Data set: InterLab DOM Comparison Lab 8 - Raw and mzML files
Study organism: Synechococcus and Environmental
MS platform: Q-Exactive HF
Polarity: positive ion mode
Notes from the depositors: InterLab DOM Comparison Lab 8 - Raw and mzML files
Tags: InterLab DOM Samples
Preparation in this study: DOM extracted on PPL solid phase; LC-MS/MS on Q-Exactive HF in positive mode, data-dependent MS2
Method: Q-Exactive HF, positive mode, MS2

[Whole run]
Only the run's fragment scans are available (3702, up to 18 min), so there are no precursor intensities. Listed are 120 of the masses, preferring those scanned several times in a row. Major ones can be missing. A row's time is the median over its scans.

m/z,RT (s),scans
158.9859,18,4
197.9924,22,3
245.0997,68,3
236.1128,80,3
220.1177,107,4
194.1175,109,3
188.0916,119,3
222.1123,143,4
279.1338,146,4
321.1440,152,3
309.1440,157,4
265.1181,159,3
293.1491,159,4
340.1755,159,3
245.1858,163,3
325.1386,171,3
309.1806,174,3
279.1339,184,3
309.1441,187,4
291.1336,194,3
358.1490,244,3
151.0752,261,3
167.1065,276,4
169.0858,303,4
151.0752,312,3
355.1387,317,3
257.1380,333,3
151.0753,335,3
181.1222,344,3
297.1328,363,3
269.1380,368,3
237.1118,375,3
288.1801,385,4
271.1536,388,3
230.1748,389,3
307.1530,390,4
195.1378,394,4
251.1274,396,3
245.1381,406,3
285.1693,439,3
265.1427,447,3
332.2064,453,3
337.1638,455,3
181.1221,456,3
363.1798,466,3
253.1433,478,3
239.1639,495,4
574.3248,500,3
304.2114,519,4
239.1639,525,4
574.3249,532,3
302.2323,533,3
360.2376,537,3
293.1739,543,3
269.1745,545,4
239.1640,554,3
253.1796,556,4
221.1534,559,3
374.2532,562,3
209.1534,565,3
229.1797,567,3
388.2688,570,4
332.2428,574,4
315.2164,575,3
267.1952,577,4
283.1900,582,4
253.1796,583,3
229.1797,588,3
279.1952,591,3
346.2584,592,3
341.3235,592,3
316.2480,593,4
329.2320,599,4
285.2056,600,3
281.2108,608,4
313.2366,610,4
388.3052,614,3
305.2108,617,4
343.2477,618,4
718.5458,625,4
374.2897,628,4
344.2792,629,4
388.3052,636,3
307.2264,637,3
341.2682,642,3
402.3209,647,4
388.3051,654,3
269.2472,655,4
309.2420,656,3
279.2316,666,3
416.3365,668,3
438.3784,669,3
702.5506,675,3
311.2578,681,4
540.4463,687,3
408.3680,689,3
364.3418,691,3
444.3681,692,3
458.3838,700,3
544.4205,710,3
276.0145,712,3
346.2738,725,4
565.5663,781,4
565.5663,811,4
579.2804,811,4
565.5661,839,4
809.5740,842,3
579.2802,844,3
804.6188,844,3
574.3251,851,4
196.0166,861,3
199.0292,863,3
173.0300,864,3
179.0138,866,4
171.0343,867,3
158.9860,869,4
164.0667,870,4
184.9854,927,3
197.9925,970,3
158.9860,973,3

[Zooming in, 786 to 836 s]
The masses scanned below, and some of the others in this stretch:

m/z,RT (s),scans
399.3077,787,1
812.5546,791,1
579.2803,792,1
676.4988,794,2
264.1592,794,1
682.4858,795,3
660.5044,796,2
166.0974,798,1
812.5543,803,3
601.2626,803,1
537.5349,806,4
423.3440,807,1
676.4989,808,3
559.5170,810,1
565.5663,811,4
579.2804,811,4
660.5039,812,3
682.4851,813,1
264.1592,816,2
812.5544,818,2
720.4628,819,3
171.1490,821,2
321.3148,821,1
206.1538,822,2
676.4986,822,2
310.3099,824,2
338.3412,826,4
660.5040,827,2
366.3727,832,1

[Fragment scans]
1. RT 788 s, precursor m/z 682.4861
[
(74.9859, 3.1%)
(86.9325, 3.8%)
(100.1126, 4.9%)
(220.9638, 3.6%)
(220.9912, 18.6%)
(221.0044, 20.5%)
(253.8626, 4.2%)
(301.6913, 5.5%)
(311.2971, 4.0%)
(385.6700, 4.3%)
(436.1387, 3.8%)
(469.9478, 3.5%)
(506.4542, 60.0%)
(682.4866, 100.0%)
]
C36H69NNaO9+; most likely C36H69NO9 as [M+Na]+. No structure assigned. This ion alone may not settle the call.
Fragment ions:
- 100.1126: C6H14N+
- 506.4542: C30H61NNaO3+
- 682.4866: C36H69NNaO9+ (precursor)

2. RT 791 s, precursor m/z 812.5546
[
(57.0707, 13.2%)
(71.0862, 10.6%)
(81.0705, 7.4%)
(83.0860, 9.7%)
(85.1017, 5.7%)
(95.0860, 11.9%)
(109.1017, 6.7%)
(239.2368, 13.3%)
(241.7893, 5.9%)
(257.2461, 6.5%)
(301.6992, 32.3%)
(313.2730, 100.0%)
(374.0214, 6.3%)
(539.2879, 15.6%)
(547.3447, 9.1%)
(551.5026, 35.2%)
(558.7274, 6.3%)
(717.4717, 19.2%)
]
SQDG 16:0_16:0, C41H78O12S, [M+NH4]+; sulfoquinovosyldiacylglycerol by its class-specific fragments. Branching and the place of the chain on the backbone are not determined.
Fragment ions:
- 57.0707: C4H9+
- 71.0862: C5H11+
- 81.0705: C6H9+
- 83.0860: C6H11+
- 85.1017: C6H13+
- 95.0860: C7H11+
- 109.1017: C8H13+
- 239.2368: C16H31O+
- 539.2879: C25H47O10S+

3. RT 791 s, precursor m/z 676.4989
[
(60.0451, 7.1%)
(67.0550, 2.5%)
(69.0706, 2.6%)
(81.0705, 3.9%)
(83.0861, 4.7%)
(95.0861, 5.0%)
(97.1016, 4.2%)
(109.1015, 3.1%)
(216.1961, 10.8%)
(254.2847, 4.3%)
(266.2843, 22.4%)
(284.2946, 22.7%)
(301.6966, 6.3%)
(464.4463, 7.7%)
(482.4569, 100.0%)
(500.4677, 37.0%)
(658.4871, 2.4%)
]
C36H70NO10+; most likely C36H69NO10 as [M+H]+. No structure assigned.
Fragment ions:
- 60.0451: C2H6NO+
- 83.0861: C6H11+
- 95.0861: C7H11+
- 97.1016: C7H13+
- 216.1961: C12H26NO2+
- 254.2847: C17H36N+
- 266.2843: C18H36N+
- 284.2946: C18H38NO+
- 464.4463: C30H58NO2+
- 482.4569: C30H60NO3+
- 500.4677: C30H62NO4+
Chance of each structure for C36H69NO10 [M+H]+:
- 19% CCCCCCCCCCCCCCCC(O)C(COC1OC(C(=O)O)C(O)C(O)C1O)NC(=O)C(O)CCCCCCCCCC (in silico)
- 81% other

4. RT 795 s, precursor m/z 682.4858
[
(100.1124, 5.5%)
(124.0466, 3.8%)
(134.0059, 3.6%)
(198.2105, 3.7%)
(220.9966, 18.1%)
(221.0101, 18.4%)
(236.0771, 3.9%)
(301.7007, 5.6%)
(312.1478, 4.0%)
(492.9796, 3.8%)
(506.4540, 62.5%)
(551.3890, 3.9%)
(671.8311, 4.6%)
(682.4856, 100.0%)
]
C36H69NNaO9+; most likely C36H69NO9 as [M+Na]+. No structure assigned. This ion alone may not settle the call.
Fragment ions:
- 100.1124: C6H14N+
- 134.0059: CH5NNaO5+
- 236.0771: C8H14NO7+
- 506.4540: C30H61NNaO3+
- 682.4856: C36H69NNaO9+ (precursor)

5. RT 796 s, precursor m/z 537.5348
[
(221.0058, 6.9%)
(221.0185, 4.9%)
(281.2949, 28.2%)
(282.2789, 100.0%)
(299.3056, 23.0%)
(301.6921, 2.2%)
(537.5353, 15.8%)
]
Likely N-[2-(hexadecanoylamino)ethyl]hexadecanamide, CCCCCCCCCCCCCCCC(=O)NCCNC(=O)CCCCCCCCCCCCCCC or a close isomer (C34H68N2O2, [M+H]+).
Fragment ions:
- 281.2949: C18H37N2+
- 282.2789: C18H36NO+
- 299.3056: C18H39N2O+
- 537.5353: C34H69N2O2+ (precursor)

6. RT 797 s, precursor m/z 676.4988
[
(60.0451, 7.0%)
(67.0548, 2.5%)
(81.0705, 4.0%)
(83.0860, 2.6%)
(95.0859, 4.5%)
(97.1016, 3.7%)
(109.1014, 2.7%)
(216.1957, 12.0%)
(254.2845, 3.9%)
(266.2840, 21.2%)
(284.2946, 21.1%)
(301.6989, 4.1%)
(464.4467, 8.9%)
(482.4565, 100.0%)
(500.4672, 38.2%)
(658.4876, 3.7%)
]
C36H70NO10+; most likely C36H69NO10 as [M+H]+. No structure assigned.
Fragment ions:
- 60.0451: C2H6NO+
- 81.0705: C6H9+
- 95.0859: C7H11+
- 216.1957: C12H26NO2+
- 266.2840: C18H36N+
- 284.2946: C18H38NO+
- 464.4467: C30H58NO2+
- 482.4565: C30H60NO3+
- 500.4672: C30H62NO4+
Chance of each structure for C36H69NO10 [M+H]+:
- 19% CCCCCCCCCCCCCCCC(O)C(COC1OC(C(=O)O)C(O)C(O)C1O)NC(=O)C(O)CCCCCCCCCC (in silico)
- 81% other

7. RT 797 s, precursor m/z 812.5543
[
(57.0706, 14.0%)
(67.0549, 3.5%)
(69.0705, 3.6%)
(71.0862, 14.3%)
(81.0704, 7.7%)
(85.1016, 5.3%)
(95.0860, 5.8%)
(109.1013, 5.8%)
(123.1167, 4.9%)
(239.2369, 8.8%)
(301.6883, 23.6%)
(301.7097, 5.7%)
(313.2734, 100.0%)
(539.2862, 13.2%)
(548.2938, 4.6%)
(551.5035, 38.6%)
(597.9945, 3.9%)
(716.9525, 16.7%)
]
Fragments are those of a sulfoquinovosyldiacylglycerol. Mass fits SQDG 16:0_16:0, C41H78O12S, as [M+NH4]+.
Fragment ions:
- 57.0706: C4H9+
- 71.0862: C5H11+
- 81.0704: C6H9+
- 85.1016: C6H13+
- 95.0860: C7H11+
- 109.1013: C8H13+
- 123.1167: C9H15+
- 239.2369: C16H31O+
- 313.2734: C19H37O3+
- 551.5035: C35H67O4+

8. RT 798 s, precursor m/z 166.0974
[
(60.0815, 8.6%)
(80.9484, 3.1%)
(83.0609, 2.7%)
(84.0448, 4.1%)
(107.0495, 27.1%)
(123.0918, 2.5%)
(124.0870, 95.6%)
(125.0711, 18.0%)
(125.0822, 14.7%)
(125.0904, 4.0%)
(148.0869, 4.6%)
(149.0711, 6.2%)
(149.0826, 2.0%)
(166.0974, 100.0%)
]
C8H12N3O+; most likely C8H11N3O as [M+H]+. No structure assigned.
Fragment ions:
- 84.0448: C4H6NO+
- 107.0495: C7H7O+
- 124.0870: C6H10N3+
- 125.0711: C6H9N2O+
- 148.0869: C8H10N3+
- 149.0711: C8H9N2O+
- 166.0974: C8H12N3O+ (precursor)
Chance of each structure for C8H11N3O [M+H]+:
- 9% N-(2,5-dimethylpyrimidin-4-yl)acetamide, CC(=O)Nc1nc(C)ncc1C (in silico)
- 4% CC(=O)Nc1cnc(C)nc1C (in silico)
- 4% CC(=O)Nc1nc(C)cnc1C (in silico)
- 83% other

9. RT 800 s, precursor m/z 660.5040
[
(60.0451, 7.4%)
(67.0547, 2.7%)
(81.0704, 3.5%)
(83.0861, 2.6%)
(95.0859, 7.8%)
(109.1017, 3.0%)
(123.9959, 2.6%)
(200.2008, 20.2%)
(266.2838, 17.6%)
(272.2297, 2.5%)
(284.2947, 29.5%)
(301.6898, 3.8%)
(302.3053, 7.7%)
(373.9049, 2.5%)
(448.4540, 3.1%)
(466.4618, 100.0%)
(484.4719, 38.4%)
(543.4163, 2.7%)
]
Comes out with scan 1, and together they fit one molecule, C36H69NO9, as [M+Na]+ there and [M+H]+ here. The ion is then C36H70NO9+.
Fragment ions:
- 60.0451: C2H6NO+
- 95.0859: C7H11+
- 200.2008: C12H26NO+
- 266.2838: C18H36N+
- 284.2947: C18H38NO+
- 302.3053: C18H40NO2+
- 466.4618: C30H60NO2+
- 484.4719: C30H62NO3+
Chance of each structure for C36H69NO9 [M+H]+:
- 20% CCCCCCCCCCCCCCCC(O)C(COC1OC(C(=O)O)C(O)C(O)C1O)NC(=O)CCCCCCCCCCC (in silico)
- 80% other

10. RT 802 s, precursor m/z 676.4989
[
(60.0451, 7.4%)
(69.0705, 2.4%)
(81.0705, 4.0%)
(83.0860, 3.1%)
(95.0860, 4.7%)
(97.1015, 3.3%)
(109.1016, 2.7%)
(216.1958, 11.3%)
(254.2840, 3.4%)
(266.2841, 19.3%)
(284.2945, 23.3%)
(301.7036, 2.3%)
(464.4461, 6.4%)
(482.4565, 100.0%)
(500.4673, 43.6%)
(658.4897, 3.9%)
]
C36H70NO10+; most likely C36H69NO10 as [M+H]+. No structure assigned.
Fragment ions:
- 60.0451: C2H6NO+
- 81.0705: C6H9+
- 95.0860: C7H11+
- 216.1958: C12H26NO2+
- 266.2841: C18H36N+
- 284.2945: C18H38NO+
- 464.4461: C30H58NO2+
- 482.4565: C30H60NO3+
- 500.4673: C30H62NO4+
Chance of each structure for C36H69NO10 [M+H]+:
- 19% CCCCCCCCCCCCCCCC(O)C(COC1OC(C(=O)O)C(O)C(O)C1O)NC(=O)C(O)CCCCCCCCCC (in silico)
- 81% other

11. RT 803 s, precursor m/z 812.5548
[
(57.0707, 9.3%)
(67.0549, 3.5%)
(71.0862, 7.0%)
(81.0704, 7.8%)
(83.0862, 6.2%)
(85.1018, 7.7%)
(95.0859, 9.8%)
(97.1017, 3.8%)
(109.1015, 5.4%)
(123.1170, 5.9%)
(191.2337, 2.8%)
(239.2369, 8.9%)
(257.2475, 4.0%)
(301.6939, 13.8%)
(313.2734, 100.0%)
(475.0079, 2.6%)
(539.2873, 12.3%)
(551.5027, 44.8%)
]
sulfoquinovosyldiacylglycerol; SQDG 16:0_16:0; C41H78O12S; [M+NH4]+.
Fragment ions:
- 57.0707: C4H9+
- 71.0862: C5H11+
- 81.0704: C6H9+
- 83.0862: C6H11+
- 85.1018: C6H13+
- 95.0859: C7H11+
- 109.1015: C8H13+
- 123.1170: C9H15+
- 239.2369: C16H31O+
- 257.2475: C16H33O2+
- 313.2734: C19H37O3+
- 551.5027: C35H67O4+

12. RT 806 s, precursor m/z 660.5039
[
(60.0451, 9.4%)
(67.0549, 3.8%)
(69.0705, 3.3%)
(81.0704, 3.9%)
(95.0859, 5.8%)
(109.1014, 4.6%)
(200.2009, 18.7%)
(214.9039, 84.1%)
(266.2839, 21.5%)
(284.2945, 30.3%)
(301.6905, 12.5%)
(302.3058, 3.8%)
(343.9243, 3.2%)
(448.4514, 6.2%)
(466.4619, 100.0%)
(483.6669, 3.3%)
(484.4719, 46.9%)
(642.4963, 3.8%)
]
C36H70NO9+; most likely C36H69NO9 as [M+H]+. No structure assigned.
Fragment ions:
- 60.0451: C2H6NO+
- 95.0859: C7H11+
- 109.1014: C8H13+
- 200.2009: C12H26NO+
- 266.2839: C18H36N+
- 284.2945: C18H38NO+
- 448.4514: C30H58NO+
- 466.4619: C30H60NO2+
- 484.4719: C30H62NO3+
Chance of each structure for C36H69NO9 [M+H]+:
- 20% CCCCCCCCCCCCCCCC(O)C(COC1OC(C(=O)O)C(O)C(O)C1O)NC(=O)CCCCCCCCCCC (in silico)
- 80% other

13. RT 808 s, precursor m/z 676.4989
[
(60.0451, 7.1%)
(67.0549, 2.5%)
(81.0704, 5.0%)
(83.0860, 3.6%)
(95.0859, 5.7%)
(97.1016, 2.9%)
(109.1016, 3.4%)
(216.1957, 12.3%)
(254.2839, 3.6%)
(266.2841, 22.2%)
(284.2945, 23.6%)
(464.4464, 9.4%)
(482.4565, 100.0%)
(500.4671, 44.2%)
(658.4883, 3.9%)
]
C36H70NO10+; most likely C36H69NO10 as [M+H]+. No structure assigned.
Fragment ions:
- 60.0451: C2H6NO+
- 81.0704: C6H9+
- 95.0859: C7H11+
- 216.1957: C12H26NO2+
- 266.2841: C18H36N+
- 284.2945: C18H38NO+
- 464.4464: C30H58NO2+
- 482.4565: C30H60NO3+
- 500.4671: C30H62NO4+
Chance of each structure for C36H69NO10 [M+H]+:
- 19% CCCCCCCCCCCCCCCC(O)C(COC1OC(C(=O)O)C(O)C(O)C1O)NC(=O)C(O)CCCCCCCCCC (in silico)
- 81% other

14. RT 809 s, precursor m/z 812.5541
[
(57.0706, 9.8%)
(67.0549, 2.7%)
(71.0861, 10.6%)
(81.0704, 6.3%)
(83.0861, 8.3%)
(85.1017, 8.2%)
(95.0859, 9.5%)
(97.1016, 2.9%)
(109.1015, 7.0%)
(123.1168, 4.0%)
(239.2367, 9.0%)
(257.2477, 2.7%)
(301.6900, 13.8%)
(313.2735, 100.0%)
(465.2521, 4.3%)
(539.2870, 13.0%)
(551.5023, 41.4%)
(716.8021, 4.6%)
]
Fragments are those of a sulfoquinovosyldiacylglycerol. Mass fits SQDG 16:0_16:0, C41H78O12S, as [M+NH4]+.
Fragment ions:
- 57.0706: C4H9+
- 71.0861: C5H11+
- 81.0704: C6H9+
- 83.0861: C6H11+
- 85.1017: C6H13+
- 95.0859: C7H11+
- 109.1015: C8H13+
- 123.1168: C9H15+
- 239.2367: C16H31O+
- 313.2735: C19H37O3+
- 465.2521: C22H41O8S+

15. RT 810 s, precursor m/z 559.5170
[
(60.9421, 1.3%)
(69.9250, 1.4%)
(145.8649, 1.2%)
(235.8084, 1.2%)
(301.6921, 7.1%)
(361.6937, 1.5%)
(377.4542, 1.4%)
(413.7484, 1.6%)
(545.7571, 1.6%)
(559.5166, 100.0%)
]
Composition C34H68N2NaO2+; not identified further. This ion alone may not settle the call.

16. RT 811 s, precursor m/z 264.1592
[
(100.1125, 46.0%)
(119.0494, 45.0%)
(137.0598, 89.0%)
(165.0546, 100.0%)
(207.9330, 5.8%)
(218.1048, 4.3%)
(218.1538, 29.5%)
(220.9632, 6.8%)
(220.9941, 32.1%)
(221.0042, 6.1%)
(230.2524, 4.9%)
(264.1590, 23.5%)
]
C15H22NO3+; most likely C15H21NO3 as [M+H]+. No structure assigned.
Fragment ions:
- 100.1125: C6H14N+
- 119.0494: C8H7O+
- 137.0598: C8H9O2+
- 165.0546: C9H9O3+
- 218.1538: C14H20NO+
- 264.1590: C15H22NO3+ (precursor)
Chance of each structure for C15H21NO3 [M+H]+:
- 21% 2-(cyclohexylamino)-2-(4-hydroxyphenyl)propanoic acid, CC(NC1CCCCC1)(C(=O)O)c1ccc(O)cc1
- 79% other

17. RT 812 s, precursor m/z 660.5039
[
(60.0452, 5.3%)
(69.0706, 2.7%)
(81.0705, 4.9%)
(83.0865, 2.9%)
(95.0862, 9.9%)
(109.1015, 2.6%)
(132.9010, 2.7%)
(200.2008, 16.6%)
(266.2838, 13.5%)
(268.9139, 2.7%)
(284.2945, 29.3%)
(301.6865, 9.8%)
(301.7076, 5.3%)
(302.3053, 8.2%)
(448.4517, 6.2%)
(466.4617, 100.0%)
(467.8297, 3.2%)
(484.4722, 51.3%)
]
C36H70NO9+; most likely C36H69NO9 as [M+H]+. No structure assigned. Class: Sphingolipids.
Fragment ions:
- 60.0452: C2H6NO+
- 81.0705: C6H9+
- 95.0862: C7H11+
- 200.2008: C12H26NO+
- 266.2838: C18H36N+
- 284.2945: C18H38NO+
- 302.3053: C18H40NO2+
- 448.4517: C30H58NO+
- 466.4617: C30H60NO2+
- 484.4722: C30H62NO3+
Chance of each structure for C36H69NO9 [M+H]+:
- 20% CCCCCCCCCCCCCCCC(O)C(COC1OC(C(=O)O)C(O)C(O)C1O)NC(=O)CCCCCCCCCCC (in silico)
- 80% other

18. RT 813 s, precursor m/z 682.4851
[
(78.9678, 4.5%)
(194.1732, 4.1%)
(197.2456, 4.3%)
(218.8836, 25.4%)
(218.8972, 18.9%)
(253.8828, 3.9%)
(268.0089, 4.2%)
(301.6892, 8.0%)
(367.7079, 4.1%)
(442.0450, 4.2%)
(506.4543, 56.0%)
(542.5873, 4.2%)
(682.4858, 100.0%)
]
Elutes with scan 12, and together they fit one molecule, C36H69NO9, as [M+H]+ there and [M+Na]+ here. That would make the ion C36H69NNaO9+.
Fragment ions:
- 506.4543: C30H61NNaO3+
- 682.4858: C36H69NNaO9+ (precursor)

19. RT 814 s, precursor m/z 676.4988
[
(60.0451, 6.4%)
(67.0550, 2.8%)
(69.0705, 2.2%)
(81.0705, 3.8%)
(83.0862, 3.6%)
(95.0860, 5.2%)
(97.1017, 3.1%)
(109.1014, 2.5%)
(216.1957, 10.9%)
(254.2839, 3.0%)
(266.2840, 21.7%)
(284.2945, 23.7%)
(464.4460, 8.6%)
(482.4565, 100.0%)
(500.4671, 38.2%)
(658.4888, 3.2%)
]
C36H70NO10+; most likely C36H69NO10 as [M+H]+. No structure assigned.
Fragment ions:
- 60.0451: C2H6NO+
- 95.0860: C7H11+
- 216.1957: C12H26NO2+
- 266.2840: C18H36N+
- 284.2945: C18H38NO+
- 464.4460: C30H58NO2+
- 482.4565: C30H60NO3+
- 500.4671: C30H62NO4+
Chance of each structure for C36H69NO10 [M+H]+:
- 19% CCCCCCCCCCCCCCCC(O)C(COC1OC(C(=O)O)C(O)C(O)C1O)NC(=O)C(O)CCCCCCCCCC (in silico)
- 81% other

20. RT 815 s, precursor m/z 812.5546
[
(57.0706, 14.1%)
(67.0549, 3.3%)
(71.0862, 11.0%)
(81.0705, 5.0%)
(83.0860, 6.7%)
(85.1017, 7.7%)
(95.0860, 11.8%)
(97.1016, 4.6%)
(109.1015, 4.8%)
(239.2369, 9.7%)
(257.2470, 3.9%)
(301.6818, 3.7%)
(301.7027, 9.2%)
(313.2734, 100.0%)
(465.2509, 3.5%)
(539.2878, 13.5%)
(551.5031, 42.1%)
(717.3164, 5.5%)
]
sulfoquinovosyldiacylglycerol; SQDG 16:0_16:0; C41H78O12S; [M+NH4]+.
Fragment ions:
- 57.0706: C4H9+
- 71.0862: C5H11+
- 81.0705: C6H9+
- 83.0860: C6H11+
- 85.1017: C6H13+
- 95.0860: C7H11+
- 97.1016: C7H13+
- 109.1015: C8H13+
- 239.2369: C16H31O+
- 313.2734: C19H37O3+
- 539.2878: C25H47O10S+
- 551.5031: C35H67O4+

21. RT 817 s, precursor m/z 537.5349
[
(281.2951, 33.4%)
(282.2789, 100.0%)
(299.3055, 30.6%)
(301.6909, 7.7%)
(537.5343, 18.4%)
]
Likely N-[2-(hexadecanoylamino)ethyl]hexadecanamide, CCCCCCCCCCCCCCCC(=O)NCCNC(=O)CCCCCCCCCCCCCCC or a close isomer (C34H68N2O2, [M+H]+).
Fragment ions:
- 281.2951: C18H37N2+
- 282.2789: C18H36NO+
- 299.3055: C18H39N2O+
- 537.5343: C34H69N2O2+ (precursor)

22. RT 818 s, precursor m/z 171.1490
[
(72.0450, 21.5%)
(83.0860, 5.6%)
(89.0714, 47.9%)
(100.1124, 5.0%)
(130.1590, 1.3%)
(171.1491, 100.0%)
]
C9H19N2O+; most likely C9H18N2O as [M+H]+. No structure assigned.
Fragment ions:
- 72.0450: C3H6NO+
- 83.0860: C6H11+
- 89.0714: C3H9N2O+
- 100.1124: C6H14N+
- 171.1491: C9H19N2O+ (precursor)
Chance of each structure for C9H18N2O [M+H]+:
- 28% 3-Cyclohexyl-1,1-dimethylurea, CN(C)C(=O)NC1CCCCC1
- 72% other

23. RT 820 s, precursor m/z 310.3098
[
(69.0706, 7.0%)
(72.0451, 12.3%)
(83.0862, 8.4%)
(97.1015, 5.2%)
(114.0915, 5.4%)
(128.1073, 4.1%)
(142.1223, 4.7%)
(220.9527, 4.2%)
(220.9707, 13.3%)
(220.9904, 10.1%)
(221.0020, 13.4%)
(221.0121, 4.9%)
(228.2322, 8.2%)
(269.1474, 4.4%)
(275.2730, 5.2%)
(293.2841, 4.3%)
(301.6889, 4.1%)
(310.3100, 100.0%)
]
Composition C20H40NO+; not identified further. Possibly formed in the source.

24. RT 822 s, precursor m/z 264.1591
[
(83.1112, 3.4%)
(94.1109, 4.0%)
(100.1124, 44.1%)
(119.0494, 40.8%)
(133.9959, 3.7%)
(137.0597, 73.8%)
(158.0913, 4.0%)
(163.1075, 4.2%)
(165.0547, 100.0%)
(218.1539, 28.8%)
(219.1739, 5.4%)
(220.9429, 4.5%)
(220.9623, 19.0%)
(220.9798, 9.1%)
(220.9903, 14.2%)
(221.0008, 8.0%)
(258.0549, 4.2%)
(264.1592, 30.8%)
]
C15H22NO3+; most likely C15H21NO3 as [M+H]+. No structure assigned. Class: Carboxylic acids and derivatives.
Fragment ions:
- 100.1124: C6H14N+
- 119.0494: C8H7O+
- 137.0597: C8H9O2+
- 165.0547: C9H9O3+
- 218.1539: C14H20NO+
- 264.1592: C15H22NO3+ (precursor)
Chance of each structure for C15H21NO3 [M+H]+:
- 21% 2-(cyclohexylamino)-2-(4-hydroxyphenyl)propanoic acid, CC(NC1CCCCC1)(C(=O)O)c1ccc(O)cc1
- 79% other

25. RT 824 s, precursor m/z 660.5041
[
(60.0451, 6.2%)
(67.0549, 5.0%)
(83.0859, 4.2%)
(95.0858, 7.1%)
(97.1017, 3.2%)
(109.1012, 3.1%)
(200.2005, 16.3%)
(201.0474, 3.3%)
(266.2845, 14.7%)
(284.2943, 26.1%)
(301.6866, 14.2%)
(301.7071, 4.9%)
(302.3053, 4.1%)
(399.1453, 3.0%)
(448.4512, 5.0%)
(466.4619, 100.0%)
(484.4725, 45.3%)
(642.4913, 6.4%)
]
C36H70NO9+; most likely C36H69NO9 as [M+H]+. No structure assigned.
Fragment ions:
- 60.0451: C2H6NO+
- 67.0549: C5H7+
- 83.0859: C6H11+
- 95.0858: C7H11+
- 200.2005: C12H26NO+
- 266.2845: C18H36N+
- 284.2943: C18H38NO+
- 302.3053: C18H40NO2+
- 448.4512: C30H58NO+
- 466.4619: C30H60NO2+
- 484.4725: C30H62NO3+
Chance of each structure for C36H69NO9 [M+H]+:
- 20% CCCCCCCCCCCCCCCC(O)C(COC1OC(C(=O)O)C(O)C(O)C1O)NC(=O)CCCCCCCCCCC (in silico)
- 80% other

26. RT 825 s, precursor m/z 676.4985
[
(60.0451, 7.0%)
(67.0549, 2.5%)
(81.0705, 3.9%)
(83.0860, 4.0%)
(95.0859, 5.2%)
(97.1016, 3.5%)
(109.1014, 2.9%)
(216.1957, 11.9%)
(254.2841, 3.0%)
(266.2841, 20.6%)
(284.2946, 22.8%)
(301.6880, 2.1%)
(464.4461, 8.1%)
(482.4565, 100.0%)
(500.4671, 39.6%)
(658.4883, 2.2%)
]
C36H70NO10+; most likely C36H69NO10 as [M+H]+. No structure assigned.
Fragment ions:
- 60.0451: C2H6NO+
- 83.0860: C6H11+
- 95.0859: C7H11+
- 216.1957: C12H26NO2+
- 266.2841: C18H36N+
- 284.2946: C18H38NO+
- 464.4461: C30H58NO2+
- 482.4565: C30H60NO3+
- 500.4671: C30H62NO4+
Chance of each structure for C36H69NO10 [M+H]+:
- 19% CCCCCCCCCCCCCCCC(O)C(COC1OC(C(=O)O)C(O)C(O)C1O)NC(=O)C(O)CCCCCCCCCC (in silico)
- 81% other

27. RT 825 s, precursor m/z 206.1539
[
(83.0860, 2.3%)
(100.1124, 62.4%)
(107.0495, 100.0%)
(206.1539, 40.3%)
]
C13H20NO+; most likely C13H19NO as [M+H]+. No structure assigned.
Fragment ions:
- 100.1124: C6H14N+
- 107.0495: C7H7O+
- 206.1539: C13H20NO+ (precursor)
Chance of each structure for C13H19NO [M+H]+:
- 46% 2-[(cyclohexylamino)methyl]phenol, Oc1ccccc1CNC1CCCCC1
- 54% other

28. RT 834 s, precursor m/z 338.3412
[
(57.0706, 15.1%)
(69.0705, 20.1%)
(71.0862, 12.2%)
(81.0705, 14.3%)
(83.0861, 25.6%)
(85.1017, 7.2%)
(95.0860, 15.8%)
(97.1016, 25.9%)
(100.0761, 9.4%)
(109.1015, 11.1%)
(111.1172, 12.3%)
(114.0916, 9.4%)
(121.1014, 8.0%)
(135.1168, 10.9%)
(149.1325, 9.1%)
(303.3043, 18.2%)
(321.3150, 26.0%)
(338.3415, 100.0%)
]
C22H44NO+; most likely C22H43NO as [M+H]+. No structure assigned.
Fragment ions:
- 57.0706: C4H9+
- 69.0705: C5H9+
- 71.0862: C5H11+
- 81.0705: C6H9+
- 83.0861: C6H11+
- 85.1017: C6H13+
- 95.0860: C7H11+
- 97.1016: C7H13+
- 100.0761: C5H10NO+
- 109.1015: C8H13+
- 111.1172: C8H15+
- 114.0916: C6H12NO+
- 121.1014: C9H13+
- 135.1168: C10H15+
- 149.1325: C11H17+
- 303.3043: C22H39+
- 321.3150: C22H41O+
- 338.3415: C22H44NO+ (precursor)

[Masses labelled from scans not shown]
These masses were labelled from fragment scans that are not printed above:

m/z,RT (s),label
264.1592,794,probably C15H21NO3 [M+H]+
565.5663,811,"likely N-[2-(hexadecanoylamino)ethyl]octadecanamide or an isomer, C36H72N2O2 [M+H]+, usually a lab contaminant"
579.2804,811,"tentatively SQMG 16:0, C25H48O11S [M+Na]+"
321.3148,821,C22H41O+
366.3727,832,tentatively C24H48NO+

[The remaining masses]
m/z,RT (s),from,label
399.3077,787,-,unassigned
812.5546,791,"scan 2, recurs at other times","SQDG 16:0_16:0, C41H78O12S [M+NH4]+ (perhaps background, or a peak's tail)"
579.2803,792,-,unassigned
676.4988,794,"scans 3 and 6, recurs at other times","probably C36H69NO10 [M+H]+ (perhaps background, or a peak's tail)"
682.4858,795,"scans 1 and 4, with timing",probably [M+Na]+ of the molecule that gives 660.5044 (C36H69NO9)
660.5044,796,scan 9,probably C36H69NO9 [M+H]+
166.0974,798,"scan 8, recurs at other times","probably C8H11N3O [M+H]+ (perhaps background, or a peak's tail)"
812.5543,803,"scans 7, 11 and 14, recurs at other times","SQDG 16:0_16:0, C41H78O12S [M+NH4]+ (perhaps background, or a peak's tail)"
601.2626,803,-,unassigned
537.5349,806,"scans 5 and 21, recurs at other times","likely N-[2-(hexadecanoylamino)ethyl]hexadecanamide or an isomer, C34H68N2O2 [M+H]+, usually a lab contaminant (perhaps background, or a peak's tail)"
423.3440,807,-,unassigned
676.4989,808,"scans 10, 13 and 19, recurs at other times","probably C36H69NO10 [M+H]+ (perhaps background, or a peak's tail)"
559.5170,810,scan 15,probably C34H68N2NaO2+
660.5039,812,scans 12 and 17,probably C36H69NO9 [M+H]+
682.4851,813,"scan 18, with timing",probably [M+Na]+ of the molecule that gives 660.5039 (C36H69NO9)
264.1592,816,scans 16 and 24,probably C15H21NO3 [M+H]+
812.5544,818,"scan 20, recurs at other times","SQDG 16:0_16:0, C41H78O12S [M+NH4]+ (perhaps background, or a peak's tail)"
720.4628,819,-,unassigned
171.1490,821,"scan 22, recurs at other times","probably C9H18N2O [M+H]+ (perhaps background, or a peak's tail)"
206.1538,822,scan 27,probably C13H19NO [M+H]+
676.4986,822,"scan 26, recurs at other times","probably C36H69NO10 [M+H]+ (perhaps background, or a peak's tail)"
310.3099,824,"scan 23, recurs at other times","probably C20H40NO+ (perhaps background, or a peak's tail)"
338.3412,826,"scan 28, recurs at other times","probably C22H43NO [M+H]+ (perhaps background, or a peak's tail)"
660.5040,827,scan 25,probably C36H69NO9 [M+H]+

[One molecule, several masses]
- At 796 s, 2 masses probably come from one molecule, C36H69NO9: 660.5044 [M+H]+ and 682.4858 [M+Na]+.
- At 812 s, 2 masses probably come from one molecule, C36H69NO9: 660.5039 [M+H]+ and 682.4851 [M+Na]+.